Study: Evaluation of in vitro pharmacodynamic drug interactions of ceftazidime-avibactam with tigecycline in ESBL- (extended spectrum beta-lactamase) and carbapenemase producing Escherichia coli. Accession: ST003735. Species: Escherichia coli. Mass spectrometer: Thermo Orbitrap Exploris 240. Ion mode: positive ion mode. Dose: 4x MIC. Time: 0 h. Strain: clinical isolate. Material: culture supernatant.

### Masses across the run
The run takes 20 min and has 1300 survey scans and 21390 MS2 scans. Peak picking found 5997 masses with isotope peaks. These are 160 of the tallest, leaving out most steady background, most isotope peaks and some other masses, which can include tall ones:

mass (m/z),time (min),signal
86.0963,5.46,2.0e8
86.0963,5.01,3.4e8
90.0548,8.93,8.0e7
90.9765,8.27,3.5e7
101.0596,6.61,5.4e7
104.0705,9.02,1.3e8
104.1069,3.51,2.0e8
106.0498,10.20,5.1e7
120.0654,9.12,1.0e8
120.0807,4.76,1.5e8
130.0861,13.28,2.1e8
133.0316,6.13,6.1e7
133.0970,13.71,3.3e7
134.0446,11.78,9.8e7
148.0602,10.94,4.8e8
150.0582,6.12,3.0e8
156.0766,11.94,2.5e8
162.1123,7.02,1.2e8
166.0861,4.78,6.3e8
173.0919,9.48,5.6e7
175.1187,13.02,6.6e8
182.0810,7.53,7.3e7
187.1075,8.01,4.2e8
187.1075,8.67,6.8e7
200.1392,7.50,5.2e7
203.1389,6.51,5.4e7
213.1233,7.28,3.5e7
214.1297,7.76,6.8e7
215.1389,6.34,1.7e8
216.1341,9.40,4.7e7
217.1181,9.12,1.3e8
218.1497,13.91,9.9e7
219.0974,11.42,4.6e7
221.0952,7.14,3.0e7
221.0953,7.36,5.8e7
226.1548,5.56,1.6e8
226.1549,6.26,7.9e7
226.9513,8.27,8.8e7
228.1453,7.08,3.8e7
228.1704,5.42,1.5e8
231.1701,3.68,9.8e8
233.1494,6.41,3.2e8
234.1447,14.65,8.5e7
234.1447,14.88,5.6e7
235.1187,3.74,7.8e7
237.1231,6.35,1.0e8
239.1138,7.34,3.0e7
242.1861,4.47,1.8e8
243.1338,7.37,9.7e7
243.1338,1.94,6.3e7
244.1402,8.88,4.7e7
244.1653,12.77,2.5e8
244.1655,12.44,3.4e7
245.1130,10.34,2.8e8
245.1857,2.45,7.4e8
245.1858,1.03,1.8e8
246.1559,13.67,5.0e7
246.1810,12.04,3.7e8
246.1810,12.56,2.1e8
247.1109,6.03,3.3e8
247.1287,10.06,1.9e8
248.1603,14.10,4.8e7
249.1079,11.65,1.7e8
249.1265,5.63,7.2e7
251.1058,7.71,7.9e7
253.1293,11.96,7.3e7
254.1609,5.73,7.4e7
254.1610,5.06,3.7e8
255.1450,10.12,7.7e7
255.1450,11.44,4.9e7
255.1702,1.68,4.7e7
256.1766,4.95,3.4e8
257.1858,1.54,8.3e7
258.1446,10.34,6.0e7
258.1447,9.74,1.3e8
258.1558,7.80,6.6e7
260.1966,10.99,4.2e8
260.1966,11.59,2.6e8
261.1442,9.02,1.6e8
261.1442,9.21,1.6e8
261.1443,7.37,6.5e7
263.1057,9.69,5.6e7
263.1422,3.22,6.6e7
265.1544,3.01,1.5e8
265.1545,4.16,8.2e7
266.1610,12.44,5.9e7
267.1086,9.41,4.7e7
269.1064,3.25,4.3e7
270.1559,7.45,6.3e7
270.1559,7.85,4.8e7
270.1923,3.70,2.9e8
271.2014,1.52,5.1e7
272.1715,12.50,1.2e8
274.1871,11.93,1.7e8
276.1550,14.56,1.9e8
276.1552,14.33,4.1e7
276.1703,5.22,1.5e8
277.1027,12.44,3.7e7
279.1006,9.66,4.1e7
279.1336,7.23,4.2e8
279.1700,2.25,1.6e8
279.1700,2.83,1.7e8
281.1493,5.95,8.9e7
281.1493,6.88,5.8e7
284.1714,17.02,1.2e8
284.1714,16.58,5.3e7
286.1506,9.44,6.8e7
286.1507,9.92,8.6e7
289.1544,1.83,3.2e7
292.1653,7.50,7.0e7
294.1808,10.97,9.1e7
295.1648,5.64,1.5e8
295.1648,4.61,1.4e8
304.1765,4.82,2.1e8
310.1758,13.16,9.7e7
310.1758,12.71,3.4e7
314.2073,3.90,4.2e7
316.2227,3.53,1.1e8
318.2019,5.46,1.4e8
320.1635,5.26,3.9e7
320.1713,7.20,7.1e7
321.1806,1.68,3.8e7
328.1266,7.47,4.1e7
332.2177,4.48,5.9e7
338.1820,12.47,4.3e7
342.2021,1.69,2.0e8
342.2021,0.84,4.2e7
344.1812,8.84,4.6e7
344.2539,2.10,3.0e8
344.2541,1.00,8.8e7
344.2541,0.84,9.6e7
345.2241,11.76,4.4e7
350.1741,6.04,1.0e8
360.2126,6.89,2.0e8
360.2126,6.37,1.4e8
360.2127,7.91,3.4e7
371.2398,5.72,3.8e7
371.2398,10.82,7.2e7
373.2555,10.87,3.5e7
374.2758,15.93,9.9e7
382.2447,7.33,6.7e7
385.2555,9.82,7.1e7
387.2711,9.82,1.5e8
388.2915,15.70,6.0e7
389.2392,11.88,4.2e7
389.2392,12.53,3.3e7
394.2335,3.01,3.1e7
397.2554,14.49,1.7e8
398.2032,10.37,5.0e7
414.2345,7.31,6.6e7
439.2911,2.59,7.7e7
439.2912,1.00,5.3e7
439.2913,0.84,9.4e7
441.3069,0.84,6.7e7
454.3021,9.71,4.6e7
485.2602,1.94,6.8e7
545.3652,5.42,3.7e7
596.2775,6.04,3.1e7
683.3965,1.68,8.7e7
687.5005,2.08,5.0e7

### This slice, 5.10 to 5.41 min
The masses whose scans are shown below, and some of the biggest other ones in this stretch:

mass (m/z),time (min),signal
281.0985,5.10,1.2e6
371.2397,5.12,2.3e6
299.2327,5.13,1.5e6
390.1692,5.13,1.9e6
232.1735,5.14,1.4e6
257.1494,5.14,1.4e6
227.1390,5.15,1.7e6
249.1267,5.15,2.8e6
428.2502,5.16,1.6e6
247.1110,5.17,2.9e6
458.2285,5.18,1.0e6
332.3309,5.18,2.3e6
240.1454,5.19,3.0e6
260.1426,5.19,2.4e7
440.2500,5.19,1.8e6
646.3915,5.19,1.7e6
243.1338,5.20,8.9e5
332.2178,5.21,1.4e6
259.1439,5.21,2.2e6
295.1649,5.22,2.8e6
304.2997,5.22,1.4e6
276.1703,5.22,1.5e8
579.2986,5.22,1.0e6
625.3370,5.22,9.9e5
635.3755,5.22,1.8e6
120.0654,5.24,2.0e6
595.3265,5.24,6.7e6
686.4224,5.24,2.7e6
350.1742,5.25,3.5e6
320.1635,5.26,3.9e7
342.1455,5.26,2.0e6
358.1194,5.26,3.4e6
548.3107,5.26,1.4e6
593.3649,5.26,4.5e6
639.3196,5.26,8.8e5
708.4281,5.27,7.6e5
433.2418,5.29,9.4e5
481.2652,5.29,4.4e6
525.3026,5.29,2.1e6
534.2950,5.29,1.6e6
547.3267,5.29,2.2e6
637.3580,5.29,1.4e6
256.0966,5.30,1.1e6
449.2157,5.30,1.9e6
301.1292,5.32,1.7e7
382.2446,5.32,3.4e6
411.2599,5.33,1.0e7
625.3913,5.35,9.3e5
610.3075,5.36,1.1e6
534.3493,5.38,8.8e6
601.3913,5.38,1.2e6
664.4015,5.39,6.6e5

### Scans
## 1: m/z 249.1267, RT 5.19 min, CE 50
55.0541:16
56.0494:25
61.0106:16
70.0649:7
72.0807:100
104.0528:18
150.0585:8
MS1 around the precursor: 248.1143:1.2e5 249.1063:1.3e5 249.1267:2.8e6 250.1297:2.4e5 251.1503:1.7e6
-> C10H20N2O3S, [M+H]+: CSCCC(NC(=O)C(N)C(C)C)C(=O)O or an isomer (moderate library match). Compound class: Organic acids and derivatives > Carboxylic acids and derivatives.
Assigned peaks:
55.0541 C4H7+
56.0494 C3H6N+
70.0649 C4H8N+
72.0807 C4H10N+
104.0528 C4H10NS+
150.0585 C5H12NO2S+

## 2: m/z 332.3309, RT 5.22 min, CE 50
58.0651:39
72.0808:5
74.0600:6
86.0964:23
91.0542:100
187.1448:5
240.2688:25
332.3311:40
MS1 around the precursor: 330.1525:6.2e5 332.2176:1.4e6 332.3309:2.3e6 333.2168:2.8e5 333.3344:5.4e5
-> Composition C23H42N+; not identified further. Estimated probability 1.00. Class: Benzene and substituted derivatives.
Assigned peaks:
58.0651 C3H8N+
72.0808 C4H10N+
86.0964 C5H12N+
91.0542 C7H7+
240.2688 C16H34N+
332.3311 C23H42N+ precursor

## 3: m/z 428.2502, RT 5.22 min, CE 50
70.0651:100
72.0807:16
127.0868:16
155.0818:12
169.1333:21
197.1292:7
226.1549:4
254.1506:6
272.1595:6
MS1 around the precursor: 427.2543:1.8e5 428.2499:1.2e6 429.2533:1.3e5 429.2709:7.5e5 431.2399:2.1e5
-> C19H34N5O6+; most likely C19H33N5O6 as [M+H]+. No structure assigned. Estimated probability 1.00. Class: Polypeptides.
Chance of each structure for C19H33N5O6 [M+H]+:
15% CC(C)C(N)C(=O)NCC(=O)N1CCCC1C(=O)NC(C(=O)NCC(=O)O)C(C)C (in silico)
10% CC(C)C(N)C(=O)N1CCCC1C(=O)NCC(=O)NC(C(=O)NCC(=O)O)C(C)C
75% none of these
Assigned peaks:
70.0651 C4H8N+
72.0807 C4H10N+
127.0868 C6H11N2O+
155.0818 C7H11N2O2+
169.1333 C9H17N2O+
197.1292 C10H17N2O2+
254.1506 C12H20N3O3+
272.1595 C12H22N3O4+

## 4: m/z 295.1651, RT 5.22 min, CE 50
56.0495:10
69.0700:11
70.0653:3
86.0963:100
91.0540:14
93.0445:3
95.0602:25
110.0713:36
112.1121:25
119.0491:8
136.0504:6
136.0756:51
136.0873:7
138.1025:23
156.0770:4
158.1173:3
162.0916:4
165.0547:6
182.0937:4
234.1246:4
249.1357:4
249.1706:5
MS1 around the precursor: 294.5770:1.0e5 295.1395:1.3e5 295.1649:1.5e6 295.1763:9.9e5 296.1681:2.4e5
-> H-Leu-Tyr-OH, CC(C)CC(N)C(=O)NC(Cc1ccc(O)cc1)C(=O)O or a close isomer (C15H22N2O4, [M+H]+). Estimated probability 0.90. Class: Carboxylic acids and derivatives.
Chance of each structure for C15H22N2O4 [M+H]+:
29% H-Leu-Tyr-OH, CC(C)CC(N)C(=O)NC(Cc1ccc(O)cc1)C(=O)O
14% Ile-Tyr, CCC(C)C(N)C(=O)NC(Cc1ccc(O)cc1)C(=O)O
57% none of these
Assigned peaks:
56.0495 C3H6N+
69.0700 C5H9+
86.0963 C5H12N+
91.0540 C7H7+
95.0602 C5H7N2+
112.1121 C7H14N+
119.0491 C8H7O+
136.0756 C8H10NO+
165.0547 C9H9O3+

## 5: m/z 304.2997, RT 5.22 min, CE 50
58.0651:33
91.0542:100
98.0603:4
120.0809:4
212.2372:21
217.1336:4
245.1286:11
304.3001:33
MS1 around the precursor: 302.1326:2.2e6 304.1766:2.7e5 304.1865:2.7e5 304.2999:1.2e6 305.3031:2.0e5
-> Composition C21H38N+; not identified further. Estimated probability 1.00. Class: Benzene and substituted derivatives.
Assigned peaks:
58.0651 C3H8N+
91.0542 C7H7+
212.2372 C14H30N+
304.3001 C21H38N+ precursor

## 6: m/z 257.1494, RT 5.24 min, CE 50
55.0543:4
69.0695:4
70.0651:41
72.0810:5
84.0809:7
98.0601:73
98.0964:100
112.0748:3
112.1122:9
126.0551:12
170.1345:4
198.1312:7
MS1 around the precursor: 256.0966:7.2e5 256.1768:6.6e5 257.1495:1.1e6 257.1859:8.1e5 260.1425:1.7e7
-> Composition C12H21N2O4+; not identified further. Estimated probability 0.90. Class: Carboxylic acids and derivatives.
Chance of each structure for C12H20N2O4 [M+H]+:
6% CCC(C)C(NC(=O)C1CCCN1C=O)C(=O)O (in silico)
4% CC(C)CC(NC(=O)C1CCCN1C=O)C(=O)O (in silico)
90% none of these
Assigned peaks:
70.0651 C4H8N+
72.0810 C4H10N+
84.0809 C5H10N+
98.0601 C5H8NO+
98.0964 C6H12N+
112.1122 C7H14N+
126.0551 C6H8NO2+

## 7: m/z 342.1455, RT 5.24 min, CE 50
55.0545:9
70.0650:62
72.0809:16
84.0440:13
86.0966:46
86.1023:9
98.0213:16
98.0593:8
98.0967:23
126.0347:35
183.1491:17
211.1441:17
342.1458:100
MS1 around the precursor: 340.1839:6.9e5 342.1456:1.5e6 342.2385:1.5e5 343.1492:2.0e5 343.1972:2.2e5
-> C13H25N3NaO4S+; most likely C13H25N3O4S as [M+Na]+. No structure assigned. Estimated probability 0.93. Class: Carboxylic acids and derivatives. This ion alone may not settle the call.
Assigned peaks:
55.0545 C4H7+
70.0650 C4H8N+
72.0809 C4H10N+
84.0440 C4H6NO+
86.0966 C5H12N+
98.0213 C2H5NNaO2+
98.0593 C5H8NO+
98.0967 C6H12N+
183.1491 C10H19N2O+
211.1441 C11H19N2O2+
342.1458 C13H25N3NaO4S+ precursor

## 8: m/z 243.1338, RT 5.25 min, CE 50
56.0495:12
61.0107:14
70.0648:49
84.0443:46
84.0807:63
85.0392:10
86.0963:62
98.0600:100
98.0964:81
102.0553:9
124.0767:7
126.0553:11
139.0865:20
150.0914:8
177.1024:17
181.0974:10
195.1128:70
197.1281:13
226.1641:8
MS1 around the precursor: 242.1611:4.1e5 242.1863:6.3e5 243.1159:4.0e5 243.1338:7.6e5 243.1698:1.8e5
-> Composition C11H19N2O4+; not identified further. Estimated probability 0.99.
Assigned peaks:
56.0495 C3H6N+
70.0648 C4H8N+
84.0443 C4H6NO+
84.0807 C5H10N+
85.0392 C3H5N2O+
86.0963 C5H12N+
98.0600 C5H8NO+
98.0964 C6H12N+
102.0553 C4H8NO2+
126.0553 C6H8NO2+
139.0865 C7H11N2O+
150.0914 C9H12NO+
177.1024 C10H13N2O+
181.0974 C9H13N2O2+
195.1128 C10H15N2O2+
197.1281 C10H17N2O2+

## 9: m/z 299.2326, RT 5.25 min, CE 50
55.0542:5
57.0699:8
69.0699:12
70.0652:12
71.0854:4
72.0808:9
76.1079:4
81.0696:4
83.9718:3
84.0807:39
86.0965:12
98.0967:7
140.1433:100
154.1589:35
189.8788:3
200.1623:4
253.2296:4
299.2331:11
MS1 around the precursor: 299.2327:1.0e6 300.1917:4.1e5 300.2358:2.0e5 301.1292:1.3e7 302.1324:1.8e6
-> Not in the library, but it fragments like ValylIsoleucine (CCC(C)C(NC(=O)C(N)C(C)C)C(=O)O) offset by +68.0626 = +C5H8. That gives C16H30N2O3 ([M+H]+). The scaffold is a hypothesis.
Assigned peaks:
55.0542 C4H7+
70.0652 C4H8N+
72.0808 C4H10N+
84.0807 C5H10N+
86.0965 C5H12N+
140.1433 C9H18N+
154.1589 C10H20N+
299.2331 C16H31N2O3+ precursor

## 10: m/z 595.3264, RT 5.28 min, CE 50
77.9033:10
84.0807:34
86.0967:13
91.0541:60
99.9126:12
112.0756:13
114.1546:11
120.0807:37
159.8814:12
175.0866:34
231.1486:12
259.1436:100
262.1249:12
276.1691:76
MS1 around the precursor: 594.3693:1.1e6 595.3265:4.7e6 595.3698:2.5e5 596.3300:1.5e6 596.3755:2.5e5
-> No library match. No formula scored well. Small ions: 120.0807 C8H10N+, 112.0756 C6H10NO+, 91.0541 C7H7+, 86.0967 C5H12N+, 84.0807 C5H10N+.

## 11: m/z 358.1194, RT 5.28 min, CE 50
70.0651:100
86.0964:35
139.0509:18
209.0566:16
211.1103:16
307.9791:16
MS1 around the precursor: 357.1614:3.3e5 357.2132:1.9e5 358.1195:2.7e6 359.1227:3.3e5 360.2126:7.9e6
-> Appears at about the same time as scan 7, and the two masses fit one molecule, C13H25N3O4S, as [M+Na]+ there and [M+K]+ here. That would make the ion C13H25KN3O4S+.
Assigned peaks:
70.0651 C4H8N+
86.0964 C5H12N+
139.0509 C6H7N2O2+
209.0566 C9H14KO3+

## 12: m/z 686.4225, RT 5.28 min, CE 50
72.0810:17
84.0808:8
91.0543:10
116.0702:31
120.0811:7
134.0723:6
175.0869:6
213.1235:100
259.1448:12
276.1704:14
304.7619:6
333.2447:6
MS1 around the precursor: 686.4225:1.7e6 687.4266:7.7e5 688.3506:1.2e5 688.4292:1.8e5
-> Best ion formula, uncertain: C35H56N7O7+. Estimated probability 0.67.
Assigned peaks:
72.0810 C4H10N+
84.0808 C5H10N+
91.0543 C7H7+
116.0702 C5H10NO2+
120.0811 C8H10N+
175.0869 C10H11N2O+
213.1235 C10H17N2O3+
259.1448 C15H19N2O2+
276.1704 C15H22N3O2+

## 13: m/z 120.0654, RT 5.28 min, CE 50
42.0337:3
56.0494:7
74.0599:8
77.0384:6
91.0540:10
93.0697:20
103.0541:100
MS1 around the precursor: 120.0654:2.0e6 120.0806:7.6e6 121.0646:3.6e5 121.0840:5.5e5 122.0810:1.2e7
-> Composition C4H10NO3+; not identified further. The spectrum may be mixed.

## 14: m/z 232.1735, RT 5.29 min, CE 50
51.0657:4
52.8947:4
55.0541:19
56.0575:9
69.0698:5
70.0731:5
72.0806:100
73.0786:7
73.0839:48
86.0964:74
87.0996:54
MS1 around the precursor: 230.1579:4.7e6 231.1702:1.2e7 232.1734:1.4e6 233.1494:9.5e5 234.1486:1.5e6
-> [M+H]+ of C11H22N2O3; a weak lead is ValylIsoleucine, CCC(C)C(NC(=O)C(N)C(C)C)C(=O)O or something close to it. Estimated probability 0.51. Class: Carboxylic acids and derivatives. The selected precursor is its M+1 isotope peak.

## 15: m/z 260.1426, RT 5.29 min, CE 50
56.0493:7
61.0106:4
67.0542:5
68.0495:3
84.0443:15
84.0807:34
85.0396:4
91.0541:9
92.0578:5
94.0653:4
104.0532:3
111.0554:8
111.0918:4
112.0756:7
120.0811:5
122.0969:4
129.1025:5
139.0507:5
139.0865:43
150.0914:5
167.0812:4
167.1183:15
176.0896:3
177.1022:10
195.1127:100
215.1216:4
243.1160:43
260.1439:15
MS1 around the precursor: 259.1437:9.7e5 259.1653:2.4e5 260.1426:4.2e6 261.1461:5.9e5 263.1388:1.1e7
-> C11H22N3O2S+; most likely C11H21N3O2S as [M+H]+. No structure assigned. Estimated probability 0.87.
Assigned peaks:
56.0493 C3H6N+
61.0106 C2H5S+
67.0542 C5H7+
84.0443 C4H6NO+
84.0807 C5H10N+
85.0396 C3H5N2O+
91.0541 C7H7+
111.0554 C5H7N2O+
112.0756 C6H10NO+
120.0811 C8H10N+
129.1025 C6H13N2O+
139.0507 C6H7N2O2+
139.0865 C7H11N2O+
150.0914 C9H12NO+
167.0812 C8H11N2O2+
167.1183 C9H15N2O+
177.1022 C10H13N2O+
195.1127 C10H15N2O2+
243.1160 C11H19N2O2S+
260.1439 C11H22N3O2S+ precursor

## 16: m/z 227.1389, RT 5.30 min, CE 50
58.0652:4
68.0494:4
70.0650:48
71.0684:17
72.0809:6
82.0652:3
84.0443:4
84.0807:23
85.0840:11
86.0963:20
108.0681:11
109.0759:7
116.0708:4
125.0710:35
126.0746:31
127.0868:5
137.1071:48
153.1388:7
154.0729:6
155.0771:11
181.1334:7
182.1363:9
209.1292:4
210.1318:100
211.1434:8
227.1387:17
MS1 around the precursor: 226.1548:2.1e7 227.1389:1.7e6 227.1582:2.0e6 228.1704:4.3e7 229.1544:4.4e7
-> C11H19N2O3+; most likely C11H18N2O3 as [M+H]+. No structure assigned. Estimated probability 0.92. Class: Carboxylic acids and derivatives. The spectrum may be mixed.
Chance of each structure for C11H18N2O3 [M+H]+:
11% cyclo(2-Hydroxy-Pro-Leu), CC(C)CC1NC(=O)C2(O)CCCN2C1=O
5% CCC(C)C1(O)NC(=O)C2CCCN2C1=O
5% CC(C)CC1NC(=O)C2C(O)CCN2C1=O
4% CCC(C)C1NC(=O)C2CCC(O)N2C1=O
75% none of these
Assigned peaks:
58.0652 C3H8N+
68.0494 C4H6N+
70.0650 C4H8N+
72.0809 C4H10N+
84.0443 C4H6NO+
84.0807 C5H10N+
86.0963 C5H12N+
108.0681 C6H8N2+•
109.0759 C6H9N2+
116.0708 C5H10NO2+
125.0710 C6H9N2O+
127.0868 C6H11N2O+
137.1071 C8H13N2+
153.1388 C9H17N2+
181.1334 C10H17N2O+
209.1292 C11H17N2O2+
227.1387 C11H19N2O3+ precursor

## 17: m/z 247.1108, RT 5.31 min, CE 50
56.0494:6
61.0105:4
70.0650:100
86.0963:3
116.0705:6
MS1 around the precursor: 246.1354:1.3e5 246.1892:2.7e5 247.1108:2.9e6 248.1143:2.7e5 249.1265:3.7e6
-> [M+H]+ of C10H18N2O3S; probably Methionylproline, CSCCC(N)C(=O)N1CCCC1C(=O)O or a near isomer. Estimated probability 0.73. Class: Carboxylic acids and derivatives.
Assigned peaks:
56.0494 C3H6N+
70.0650 C4H8N+
116.0705 C5H10NO2+

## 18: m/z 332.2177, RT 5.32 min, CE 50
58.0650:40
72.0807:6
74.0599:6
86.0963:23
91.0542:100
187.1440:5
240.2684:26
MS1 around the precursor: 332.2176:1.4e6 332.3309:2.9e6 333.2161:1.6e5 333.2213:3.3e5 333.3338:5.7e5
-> C15H30N3O5+; most likely C15H29N3O5 as [M+H]+. No structure assigned. This scan alone may not settle the call. Estimated probability 0.92. The spectrum may be mixed.
Chance of each structure for C15H29N3O5 [M+H]+:
45% Ile-Thr-Val, CCC(C)C(N)C(=O)NC(C(=O)NC(C(=O)O)C(C)C)C(C)O
7% Leu-Thr-Val, CC(C)CC(N)C(=O)NC(C(=O)NC(C(=O)O)C(C)C)C(C)O
48% none of these
Assigned peaks:
58.0650 C3H8N+
72.0807 C4H10N+
74.0599 C3H8NO+
86.0963 C5H12N+
91.0542 C7H7+
187.1440 C9H19N2O2+

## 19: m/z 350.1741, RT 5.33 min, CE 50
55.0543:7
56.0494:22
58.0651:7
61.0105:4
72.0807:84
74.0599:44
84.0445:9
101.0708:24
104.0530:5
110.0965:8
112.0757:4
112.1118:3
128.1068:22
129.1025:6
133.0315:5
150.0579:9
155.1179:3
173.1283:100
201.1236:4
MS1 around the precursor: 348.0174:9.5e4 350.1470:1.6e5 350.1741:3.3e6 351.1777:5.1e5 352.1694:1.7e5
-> [M+H]+ of C14H27N3O5S; a weak lead is Thr-Val-Met, CSCCC(NC(=O)C(NC(=O)C(N)C(C)O)C(C)C)C(=O)O or something close to it. Estimated probability 0.68. Class: Carboxylic acids and derivatives.
Assigned peaks:
55.0543 C4H7+
56.0494 C3H6N+
58.0651 C3H8N+
72.0807 C4H10N+
74.0599 C3H8NO+
84.0445 C4H6NO+
101.0708 C4H9N2O+
104.0530 C4H10NS+
110.0965 C7H12N+
128.1068 C7H14NO+
129.1025 C6H13N2O+
133.0315 C5H9O2S+
150.0579 C5H12NO2S+
173.1283 C8H17N2O2+

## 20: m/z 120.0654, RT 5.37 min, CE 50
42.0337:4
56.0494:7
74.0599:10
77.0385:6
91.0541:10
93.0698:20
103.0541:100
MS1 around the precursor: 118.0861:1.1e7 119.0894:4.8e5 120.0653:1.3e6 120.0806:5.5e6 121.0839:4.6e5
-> Composition C4H10NO3+; not identified further. The spectrum may be mixed.

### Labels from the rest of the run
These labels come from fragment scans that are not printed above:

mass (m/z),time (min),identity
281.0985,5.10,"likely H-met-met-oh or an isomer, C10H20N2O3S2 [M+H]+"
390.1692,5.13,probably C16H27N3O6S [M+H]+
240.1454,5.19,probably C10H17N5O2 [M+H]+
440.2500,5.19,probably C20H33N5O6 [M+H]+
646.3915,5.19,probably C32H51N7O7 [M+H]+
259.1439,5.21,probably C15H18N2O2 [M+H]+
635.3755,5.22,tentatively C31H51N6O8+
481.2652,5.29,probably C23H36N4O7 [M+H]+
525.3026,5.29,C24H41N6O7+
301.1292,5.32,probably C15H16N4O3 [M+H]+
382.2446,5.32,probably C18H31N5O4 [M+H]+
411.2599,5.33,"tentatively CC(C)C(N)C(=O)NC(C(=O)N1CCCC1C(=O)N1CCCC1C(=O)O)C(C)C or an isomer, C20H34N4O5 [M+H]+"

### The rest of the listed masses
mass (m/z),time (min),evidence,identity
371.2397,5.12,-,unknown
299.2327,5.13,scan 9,probably C16H30N2O3 [M+H]+
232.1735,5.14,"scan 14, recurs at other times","perhaps an isotope peak of C11H23N2O3+ (perhaps background, or a peak's tail)"
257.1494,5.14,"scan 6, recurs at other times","C12H21N2O4+ (perhaps background, or a peak's tail)"
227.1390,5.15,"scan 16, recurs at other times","probably C11H18N2O3 [M+H]+ (the spectrum may be mixed) (perhaps background, or a peak's tail)"
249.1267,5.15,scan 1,"tentatively CSCCC(NC(=O)C(N)C(C)C)C(=O)O or an isomer, C10H20N2O3S [M+H]+"
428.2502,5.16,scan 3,probably C19H33N5O6 [M+H]+
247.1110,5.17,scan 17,"likely Methionylproline or an isomer, C10H18N2O3S [M+H]+"
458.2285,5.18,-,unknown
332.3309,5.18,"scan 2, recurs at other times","C23H42N+ (perhaps background, or a peak's tail)"
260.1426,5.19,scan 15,probably C11H21N3O2S [M+H]+
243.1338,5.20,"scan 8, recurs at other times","C11H19N2O4+ (perhaps background, or a peak's tail)"
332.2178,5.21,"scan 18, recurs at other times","probably C15H29N3O5 [M+H]+ (the spectrum may be mixed) (perhaps background, or a peak's tail)"
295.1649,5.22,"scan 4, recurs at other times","H-Leu-Tyr-OH or an isomer, C15H22N2O4 [M+H]+ (perhaps background, or a peak's tail)"
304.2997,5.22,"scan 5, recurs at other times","C21H38N+ (perhaps background, or a peak's tail)"
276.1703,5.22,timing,probably [M+NH4]+ of the molecule that gives 259.1439 (C15H18N2O2)
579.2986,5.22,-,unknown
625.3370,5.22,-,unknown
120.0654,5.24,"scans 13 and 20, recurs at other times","probably C4H10NO3+ (the spectrum may be mixed) (perhaps background, or a peak's tail)"
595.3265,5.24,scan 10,unknown
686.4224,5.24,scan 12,tentatively C35H56N7O7+
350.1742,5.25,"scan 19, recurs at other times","tentatively Thr-Val-Met or an isomer, C14H27N3O5S [M+H]+ (perhaps background, or a peak's tail)"
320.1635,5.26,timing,probably [M+H]+ of the molecule that gives 358.1194 (C13H25N3O4S)
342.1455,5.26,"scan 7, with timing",probably [M+Na]+ of the molecule that gives 358.1194 (C13H25N3O4S)
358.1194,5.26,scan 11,probably C13H25N3O4S [M+K]+
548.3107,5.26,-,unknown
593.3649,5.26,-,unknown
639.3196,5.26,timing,probably [2M+H]+ of the molecule that gives 358.1194 (C13H25N3O4S)
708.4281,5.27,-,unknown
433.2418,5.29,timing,probably [M+Na]+ of the molecule that gives 411.2599 (C20H34N4O5)
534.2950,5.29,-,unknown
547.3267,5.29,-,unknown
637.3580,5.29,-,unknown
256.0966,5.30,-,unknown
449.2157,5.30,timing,probably [M+K]+ of the molecule that gives 411.2599 (C20H34N4O5)
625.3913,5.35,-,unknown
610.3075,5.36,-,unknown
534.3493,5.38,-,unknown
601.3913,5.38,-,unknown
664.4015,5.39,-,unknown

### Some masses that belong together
- At 5.21 min, 2 masses probably come from one molecule, C15H18N2O2: 259.1439 [M+H]+ and 276.1703 [M+NH4]+.
- At 5.26 min, 4 masses probably come from one molecule, C13H25N3O4S: 358.1194 [M+K]+, 320.1635 [M+H]+, 342.1455 [M+Na]+ and 639.3196 [2M+H]+.
- At 5.33 min, 3 masses probably come from one molecule, tentatively CC(C)C(N)C(=O)NC(C(=O)N1CCCC1C(=O)N1CCCC1C(=O)O)C(C)C or an isomer (C20H34N4O5): 411.2599 [M+H]+, 433.2418 [M+Na]+ and 449.2157 [M+K]+.